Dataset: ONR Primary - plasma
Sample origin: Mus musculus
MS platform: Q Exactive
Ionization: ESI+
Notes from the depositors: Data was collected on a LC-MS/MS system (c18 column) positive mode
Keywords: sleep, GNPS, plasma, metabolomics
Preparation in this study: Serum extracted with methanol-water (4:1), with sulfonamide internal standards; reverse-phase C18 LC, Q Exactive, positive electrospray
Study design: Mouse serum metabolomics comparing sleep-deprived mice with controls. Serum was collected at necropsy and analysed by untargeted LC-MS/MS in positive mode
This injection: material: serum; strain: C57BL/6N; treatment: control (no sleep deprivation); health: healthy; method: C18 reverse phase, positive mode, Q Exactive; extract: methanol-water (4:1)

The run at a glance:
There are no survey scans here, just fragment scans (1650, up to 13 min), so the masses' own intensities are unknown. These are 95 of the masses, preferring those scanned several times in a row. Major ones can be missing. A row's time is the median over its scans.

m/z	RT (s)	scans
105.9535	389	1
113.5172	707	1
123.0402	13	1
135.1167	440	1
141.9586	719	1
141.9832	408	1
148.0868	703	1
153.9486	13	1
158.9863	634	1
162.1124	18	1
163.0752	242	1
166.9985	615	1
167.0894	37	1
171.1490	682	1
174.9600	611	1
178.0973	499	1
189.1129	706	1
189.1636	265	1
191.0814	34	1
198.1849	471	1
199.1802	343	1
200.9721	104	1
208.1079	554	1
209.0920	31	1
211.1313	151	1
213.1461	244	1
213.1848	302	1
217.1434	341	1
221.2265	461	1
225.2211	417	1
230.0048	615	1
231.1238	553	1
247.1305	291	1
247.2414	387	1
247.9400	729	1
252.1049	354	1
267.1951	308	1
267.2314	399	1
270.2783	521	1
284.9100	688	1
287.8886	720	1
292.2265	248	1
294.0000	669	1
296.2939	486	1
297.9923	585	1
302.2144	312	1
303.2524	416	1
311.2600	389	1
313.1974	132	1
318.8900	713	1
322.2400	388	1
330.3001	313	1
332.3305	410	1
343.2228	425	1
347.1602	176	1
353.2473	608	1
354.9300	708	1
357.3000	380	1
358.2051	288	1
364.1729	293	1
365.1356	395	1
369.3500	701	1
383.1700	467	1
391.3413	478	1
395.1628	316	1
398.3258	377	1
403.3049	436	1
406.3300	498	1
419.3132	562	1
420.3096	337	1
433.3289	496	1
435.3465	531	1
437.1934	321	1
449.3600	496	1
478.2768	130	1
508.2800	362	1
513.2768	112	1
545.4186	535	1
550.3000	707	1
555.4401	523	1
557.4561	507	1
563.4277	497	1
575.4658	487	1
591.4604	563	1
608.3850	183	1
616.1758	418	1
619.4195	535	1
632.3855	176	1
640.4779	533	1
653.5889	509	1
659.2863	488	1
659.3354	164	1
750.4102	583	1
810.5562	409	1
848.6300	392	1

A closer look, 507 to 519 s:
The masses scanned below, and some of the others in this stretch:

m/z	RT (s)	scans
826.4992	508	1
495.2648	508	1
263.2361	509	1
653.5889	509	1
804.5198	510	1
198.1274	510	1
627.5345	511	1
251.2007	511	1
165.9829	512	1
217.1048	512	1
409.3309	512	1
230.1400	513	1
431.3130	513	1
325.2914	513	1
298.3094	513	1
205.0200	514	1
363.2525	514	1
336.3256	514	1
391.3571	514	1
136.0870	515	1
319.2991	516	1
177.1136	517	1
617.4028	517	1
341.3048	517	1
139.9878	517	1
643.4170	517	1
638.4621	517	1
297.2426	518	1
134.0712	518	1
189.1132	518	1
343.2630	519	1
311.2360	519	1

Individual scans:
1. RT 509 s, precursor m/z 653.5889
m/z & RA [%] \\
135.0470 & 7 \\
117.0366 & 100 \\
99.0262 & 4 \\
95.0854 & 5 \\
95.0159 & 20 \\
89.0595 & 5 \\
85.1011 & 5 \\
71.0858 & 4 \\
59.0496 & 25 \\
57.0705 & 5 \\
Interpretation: Low-mass fragments fit 85.1011 C6H13+, 59.0496 C3H7O+. Candidate ion formulas, none certain: C41H81O3S+ 0.35. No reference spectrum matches.

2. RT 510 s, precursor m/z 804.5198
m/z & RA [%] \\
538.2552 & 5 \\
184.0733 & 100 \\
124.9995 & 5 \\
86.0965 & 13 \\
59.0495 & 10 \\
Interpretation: Low-mass fragments fit 86.0965 C5H12N+, 59.0495 C3H7O+. No confident formula. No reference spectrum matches.

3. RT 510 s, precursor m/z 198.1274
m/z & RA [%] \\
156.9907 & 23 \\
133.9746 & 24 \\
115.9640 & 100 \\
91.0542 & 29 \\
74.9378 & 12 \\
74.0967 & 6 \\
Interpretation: Ion formula C14H16N+; adduct and structure open. Much of the strong signal is not assigned to this ion.

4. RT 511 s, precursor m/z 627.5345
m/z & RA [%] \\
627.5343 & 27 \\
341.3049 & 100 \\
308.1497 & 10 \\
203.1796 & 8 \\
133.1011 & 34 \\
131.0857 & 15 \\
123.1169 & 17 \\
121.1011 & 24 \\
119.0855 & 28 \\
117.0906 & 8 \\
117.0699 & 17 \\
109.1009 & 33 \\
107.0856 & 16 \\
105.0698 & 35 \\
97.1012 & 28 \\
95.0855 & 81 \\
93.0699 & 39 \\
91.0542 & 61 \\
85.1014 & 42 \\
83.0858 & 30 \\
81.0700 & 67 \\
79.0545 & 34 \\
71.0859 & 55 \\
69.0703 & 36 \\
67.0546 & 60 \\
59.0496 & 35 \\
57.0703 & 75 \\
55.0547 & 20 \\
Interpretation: Best ion formula, uncertain: C41H71O4+.
Annotated peaks:
- 627.5343: precursor
- 341.3049: C21H41O3+
- 203.1796: C15H23+
- 133.1011: C10H13+
- 131.0857: C10H11+
- 123.1169: C9H15+
- 121.1011: C9H13+
- 119.0855: C9H11+
- 117.0906: C6H13O2+
- 117.0699: C9H9+
- 109.1009: C8H13+
- 107.0856: C8H11+
- 105.0698: C8H9+
- 97.1012: C7H13+
- 95.0855: C7H11+
- 93.0699: C7H9+
- 91.0542: C7H7+
- 85.1014: C6H13+
- 83.0858: C6H11+
- 81.0700: C6H9+
- 79.0545: C6H7+
- 71.0859: C5H11+
- 69.0703: C5H9+
- 67.0546: C5H7+
- 59.0496: C3H7O+
- 57.0703: C4H9+
- 55.0547: C4H7+

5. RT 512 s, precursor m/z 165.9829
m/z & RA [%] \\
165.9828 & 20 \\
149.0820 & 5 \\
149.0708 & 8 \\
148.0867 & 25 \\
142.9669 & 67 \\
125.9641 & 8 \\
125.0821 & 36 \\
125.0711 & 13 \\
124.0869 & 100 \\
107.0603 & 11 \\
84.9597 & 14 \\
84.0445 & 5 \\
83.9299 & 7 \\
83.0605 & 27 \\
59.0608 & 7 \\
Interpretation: No confident formula. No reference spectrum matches.

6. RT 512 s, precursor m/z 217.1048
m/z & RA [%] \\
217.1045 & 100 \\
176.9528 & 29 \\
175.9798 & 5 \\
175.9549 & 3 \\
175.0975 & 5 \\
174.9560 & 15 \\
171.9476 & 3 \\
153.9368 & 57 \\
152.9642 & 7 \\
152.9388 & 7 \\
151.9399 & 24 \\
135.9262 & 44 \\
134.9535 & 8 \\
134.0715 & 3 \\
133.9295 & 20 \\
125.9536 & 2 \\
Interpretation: Likely inorganic or metal-containing ion. This scan alone may not settle the call.

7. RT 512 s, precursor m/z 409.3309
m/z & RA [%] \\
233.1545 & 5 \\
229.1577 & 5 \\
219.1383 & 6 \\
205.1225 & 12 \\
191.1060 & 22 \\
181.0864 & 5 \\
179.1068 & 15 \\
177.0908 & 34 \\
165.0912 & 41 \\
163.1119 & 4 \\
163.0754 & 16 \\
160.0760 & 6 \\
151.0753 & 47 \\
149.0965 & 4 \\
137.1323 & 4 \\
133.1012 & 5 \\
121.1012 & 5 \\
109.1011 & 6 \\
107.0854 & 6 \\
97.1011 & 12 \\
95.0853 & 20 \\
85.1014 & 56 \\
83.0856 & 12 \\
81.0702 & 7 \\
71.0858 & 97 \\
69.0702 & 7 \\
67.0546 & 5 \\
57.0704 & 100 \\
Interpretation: Best ion formula, uncertain: C25H45O4+. This scan alone may not settle the call.
Annotated peaks:
- 219.1383: C14H19O2+
- 205.1225: C13H17O2+
- 191.1060: C12H15O2+
- 181.0864: C10H13O3+
- 179.1068: C11H15O2+
- 177.0908: C11H13O2+
- 165.0912: C10H13O2+
- 163.1119: C11H15O+
- 163.0754: C10H11O2+
- 151.0753: C9H11O2+
- 149.0965: C10H13O+
- 137.1323: C10H17+
- 133.1012: C10H13+
- 121.1012: C9H13+
- 109.1011: C8H13+
- 107.0854: C8H11+
- 97.1011: C7H13+
- 95.0853: C7H11+
- 85.1014: C6H13+
- 83.0856: C6H11+
- 81.0702: C6H9+
- 71.0858: C5H11+
- 69.0702: C5H9+
- 67.0546: C5H7+
- 57.0704: C4H9+

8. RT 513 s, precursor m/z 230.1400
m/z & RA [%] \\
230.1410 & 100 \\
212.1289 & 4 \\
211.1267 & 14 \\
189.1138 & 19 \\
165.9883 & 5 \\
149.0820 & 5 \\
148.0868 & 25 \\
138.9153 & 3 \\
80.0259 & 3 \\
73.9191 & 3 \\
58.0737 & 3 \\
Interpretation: Ion formula C12H16N5+; adduct and structure open. This scan alone may not settle the call.
Annotated peaks:
- 230.1410: precursor
- 189.1138: C10H13N4+ loss of C2H3N
- 149.0820: C7H9N4+ loss of C5H7N
- 148.0868: C8H10N3+ loss of C4H6N2

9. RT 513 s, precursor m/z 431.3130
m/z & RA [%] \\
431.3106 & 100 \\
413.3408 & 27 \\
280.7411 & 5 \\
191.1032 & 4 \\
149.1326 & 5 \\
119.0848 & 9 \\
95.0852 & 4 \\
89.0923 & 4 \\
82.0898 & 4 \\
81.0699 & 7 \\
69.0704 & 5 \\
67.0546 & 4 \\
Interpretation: Best ion formula, uncertain: C25H44NaO4+. Another ion of the same compound would help confirm this.

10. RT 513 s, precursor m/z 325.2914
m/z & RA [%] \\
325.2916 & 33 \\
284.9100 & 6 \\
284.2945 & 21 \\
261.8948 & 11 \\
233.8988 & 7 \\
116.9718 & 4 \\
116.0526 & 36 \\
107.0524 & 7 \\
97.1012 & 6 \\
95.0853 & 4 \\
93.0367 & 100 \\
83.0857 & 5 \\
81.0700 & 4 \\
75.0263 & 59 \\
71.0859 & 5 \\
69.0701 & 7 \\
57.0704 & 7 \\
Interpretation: Low-mass fragments fit 97.1012 C7H13+, 71.0859 C5H11+, 69.0701 C5H9+, 57.0704 C4H9+. No confident formula. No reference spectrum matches.

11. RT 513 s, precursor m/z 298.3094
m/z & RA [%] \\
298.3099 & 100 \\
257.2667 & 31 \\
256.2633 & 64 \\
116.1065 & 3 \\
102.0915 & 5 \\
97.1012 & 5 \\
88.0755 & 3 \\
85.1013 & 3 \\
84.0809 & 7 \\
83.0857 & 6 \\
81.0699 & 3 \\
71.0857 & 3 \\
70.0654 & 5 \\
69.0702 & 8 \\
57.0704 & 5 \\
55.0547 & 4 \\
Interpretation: Likely formula C19H39NO ([M+H]+, ion C19H40NO+).
Annotated peaks:
- 298.3099: precursor
- 256.2633: C16H34NO+ loss of C3H6
- 116.1065: C6H14NO+
- 102.0915: C5H12NO+
- 97.1012: C7H13+
- 88.0755: C4H10NO+
- 85.1013: C6H13+
- 84.0809: C5H10N+
- 83.0857: C6H11+
- 81.0699: C6H9+
- 71.0857: C5H11+
- 70.0654: C4H8N+
- 69.0702: C5H9+
- 57.0704: C4H9+
- 55.0547: C4H7+

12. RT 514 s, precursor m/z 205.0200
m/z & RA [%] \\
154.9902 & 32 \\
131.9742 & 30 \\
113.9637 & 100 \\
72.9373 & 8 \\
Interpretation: Likely inorganic or metal-containing ion.

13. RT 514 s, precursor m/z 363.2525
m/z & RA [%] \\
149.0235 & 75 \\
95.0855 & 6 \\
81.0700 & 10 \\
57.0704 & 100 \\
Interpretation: Ion formula C22H35O4+; adduct and structure open. Class: Benzene and substituted derivatives.
Annotated peaks:
- 149.0235: C8H5O3+
- 95.0855: C7H11+
- 81.0700: C6H9+
- 57.0704: C4H9+

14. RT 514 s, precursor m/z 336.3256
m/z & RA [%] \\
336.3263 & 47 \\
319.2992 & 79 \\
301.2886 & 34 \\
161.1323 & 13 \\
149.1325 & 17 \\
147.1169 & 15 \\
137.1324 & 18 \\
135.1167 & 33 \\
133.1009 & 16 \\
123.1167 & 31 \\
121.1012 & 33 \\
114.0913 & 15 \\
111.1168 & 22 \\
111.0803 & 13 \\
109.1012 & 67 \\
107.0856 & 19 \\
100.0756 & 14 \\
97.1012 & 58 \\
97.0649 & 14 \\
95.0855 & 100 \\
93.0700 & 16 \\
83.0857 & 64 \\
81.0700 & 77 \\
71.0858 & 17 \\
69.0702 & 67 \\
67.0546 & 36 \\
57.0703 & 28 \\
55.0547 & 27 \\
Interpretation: Tentatively the lipid FA 22:2 amide (C22H41NO, [M+H]+).
Annotated peaks:
- 336.3263: precursor
- 319.2992: C22H39O+ loss of NH3
- 301.2886: C22H37+ loss of H2O + NH3
- 161.1323: C12H17+
- 149.1325: C11H17+
- 147.1169: C11H15+
- 137.1324: C10H17+
- 135.1167: C10H15+
- 133.1009: C10H13+
- 123.1167: C9H15+
- 121.1012: C9H13+
- 114.0913: C6H12NO+
- 111.1168: C8H15+
- 111.0803: C7H11O+
- 109.1012: C8H13+
- 107.0856: C8H11+
- 100.0756: C5H10NO+
- 97.1012: C7H13+
- 97.0649: C6H9O+
- 95.0855: C7H11+
- 93.0700: C7H9+
- 83.0857: C6H11+
- 81.0700: C6H9+
- 71.0858: C5H11+
- 69.0702: C5H9+
- 67.0546: C5H7+
- 57.0703: C4H9+
- 55.0547: C4H7+

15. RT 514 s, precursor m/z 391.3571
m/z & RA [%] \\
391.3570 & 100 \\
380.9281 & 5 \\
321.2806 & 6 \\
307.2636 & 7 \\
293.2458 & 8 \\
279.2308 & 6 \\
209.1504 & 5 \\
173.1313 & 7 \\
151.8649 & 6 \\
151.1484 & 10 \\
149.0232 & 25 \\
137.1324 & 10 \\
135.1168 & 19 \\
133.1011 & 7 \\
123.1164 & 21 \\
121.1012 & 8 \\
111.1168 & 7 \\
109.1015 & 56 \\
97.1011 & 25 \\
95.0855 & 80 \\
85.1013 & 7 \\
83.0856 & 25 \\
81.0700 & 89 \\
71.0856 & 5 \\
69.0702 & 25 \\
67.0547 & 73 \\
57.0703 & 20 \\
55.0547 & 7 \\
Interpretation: Likely formula C26H46O2 ([M+H]+, ion C26H47O2+). Class: Fatty Acyls.
Annotated peaks:
- 391.3570: precursor
- 307.2636: C20H35O2+ loss of C6H12
- 279.2308: C18H31O2+
- 151.1484: C11H19+
- 137.1324: C10H17+
- 135.1168: C10H15+
- 133.1011: C10H13+
- 123.1164: C9H15+
- 121.1012: C9H13+
- 111.1168: C8H15+
- 109.1015: C8H13+
- 97.1011: C7H13+
- 95.0855: C7H11+
- 85.1013: C6H13+
- 83.0856: C6H11+
- 81.0700: C6H9+
- 71.0856: C5H11+
- 69.0702: C5H9+
- 67.0547: C5H7+
- 57.0703: C4H9+
- 55.0547: C4H7+

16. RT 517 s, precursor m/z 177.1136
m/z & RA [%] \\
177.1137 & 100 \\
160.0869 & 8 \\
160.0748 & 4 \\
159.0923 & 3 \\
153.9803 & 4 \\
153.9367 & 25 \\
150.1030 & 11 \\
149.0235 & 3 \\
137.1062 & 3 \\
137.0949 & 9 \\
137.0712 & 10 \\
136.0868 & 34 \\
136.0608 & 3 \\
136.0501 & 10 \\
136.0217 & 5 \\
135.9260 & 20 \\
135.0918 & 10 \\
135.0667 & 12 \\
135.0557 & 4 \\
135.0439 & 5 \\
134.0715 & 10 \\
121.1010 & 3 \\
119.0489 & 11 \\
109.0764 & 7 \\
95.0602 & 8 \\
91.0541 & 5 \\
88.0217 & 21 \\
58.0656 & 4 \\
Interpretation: Best ion formula, uncertain: C9H13N4+. This scan alone may not settle the call.

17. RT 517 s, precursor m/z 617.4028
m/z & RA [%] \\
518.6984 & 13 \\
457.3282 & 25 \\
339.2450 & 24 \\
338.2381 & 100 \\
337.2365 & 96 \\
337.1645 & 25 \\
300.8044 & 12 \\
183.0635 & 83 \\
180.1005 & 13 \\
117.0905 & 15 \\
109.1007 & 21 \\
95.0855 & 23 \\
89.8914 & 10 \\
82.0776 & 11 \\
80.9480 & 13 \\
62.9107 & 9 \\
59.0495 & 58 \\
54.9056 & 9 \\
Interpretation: Best ion formula, uncertain: C34H58NaO8+. Another ion of the same compound would help confirm this.
Annotated peaks:
- 457.3282: C27H46NaO4+
- 337.2365: C20H33O4+
- 337.1645: C18H25O6+
- 183.0635: C7H12NaO4+
- 117.0905: C6H13O2+
- 109.1007: C8H13+
- 95.0855: C7H11+
- 59.0495: C3H7O+

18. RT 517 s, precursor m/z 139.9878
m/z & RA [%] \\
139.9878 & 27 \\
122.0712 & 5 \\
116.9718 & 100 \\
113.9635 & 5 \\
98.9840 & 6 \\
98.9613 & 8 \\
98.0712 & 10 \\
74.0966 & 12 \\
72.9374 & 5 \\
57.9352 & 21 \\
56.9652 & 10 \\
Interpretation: Probably not a sample metabolite as such: nickel adduct ion, NiC4H6N2+.

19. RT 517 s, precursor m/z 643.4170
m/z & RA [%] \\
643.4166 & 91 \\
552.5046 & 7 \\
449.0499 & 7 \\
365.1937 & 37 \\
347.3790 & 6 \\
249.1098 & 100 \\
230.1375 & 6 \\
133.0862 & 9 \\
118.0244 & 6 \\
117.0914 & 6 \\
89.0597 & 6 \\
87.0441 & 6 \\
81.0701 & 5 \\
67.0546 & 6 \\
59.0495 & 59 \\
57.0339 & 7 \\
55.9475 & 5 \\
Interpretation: Candidate ion formulas, none certain: C36H60NaO8+ 0.71. If right, neutral C36H60O8, [M+Na]+. Assuming C36H60NaO8+: fragments: 365.1937 C18H30NaO6+, 249.1098 C12H18NaO4+, 117.0914 C6H13O2+, 87.0441 C4H7O2+, 81.0701 C6H9+, 67.0546 C5H7+, 59.0495 C3H7O+, 57.0339 C3H5O+. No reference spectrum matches.

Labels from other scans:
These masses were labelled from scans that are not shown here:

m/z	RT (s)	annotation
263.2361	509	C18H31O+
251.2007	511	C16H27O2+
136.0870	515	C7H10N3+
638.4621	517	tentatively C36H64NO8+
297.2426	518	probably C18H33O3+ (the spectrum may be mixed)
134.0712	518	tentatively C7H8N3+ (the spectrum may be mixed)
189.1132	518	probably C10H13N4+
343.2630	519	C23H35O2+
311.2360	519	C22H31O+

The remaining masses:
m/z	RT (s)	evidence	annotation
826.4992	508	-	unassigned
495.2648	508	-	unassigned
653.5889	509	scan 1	unassigned
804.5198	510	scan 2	unassigned
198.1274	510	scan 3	probably C14H16N+ (the spectrum may be mixed)
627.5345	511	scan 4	tentatively C41H71O4+
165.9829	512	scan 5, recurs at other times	unassigned (perhaps background, or a peak's tail)
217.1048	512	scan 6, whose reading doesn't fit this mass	unassigned
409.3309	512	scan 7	tentatively C25H45O4+
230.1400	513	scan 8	probably C12H16N5+
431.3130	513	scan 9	tentatively C25H44NaO4+
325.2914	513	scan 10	unassigned
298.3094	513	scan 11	probably C19H39NO [M+H]+
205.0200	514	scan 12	probably an inorganic or metal-containing ion
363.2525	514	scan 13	C22H35O4+
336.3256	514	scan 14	tentatively FA 22:2 amide, C22H41NO [M+H]+, usually a lab contaminant
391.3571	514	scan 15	probably C26H46O2 [M+H]+
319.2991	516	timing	probably [M+H-NH3]+ of the molecule that gives 336.3256 (tentatively FA 22:2 amide), usually a lab contaminant
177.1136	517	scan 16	tentatively C9H13N4+
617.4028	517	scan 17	tentatively C34H58NaO8+
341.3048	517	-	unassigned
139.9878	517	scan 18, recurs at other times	probably a nickel adduct ion (perhaps background, or a peak's tail)
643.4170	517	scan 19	unassigned

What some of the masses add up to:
- At 514 s, 2 masses probably come from one molecule, tentatively FA 22:2 amide (C22H41NO), usually a lab contaminant: 336.3256 [M+H]+ and 319.2991 [M+H-NH3]+.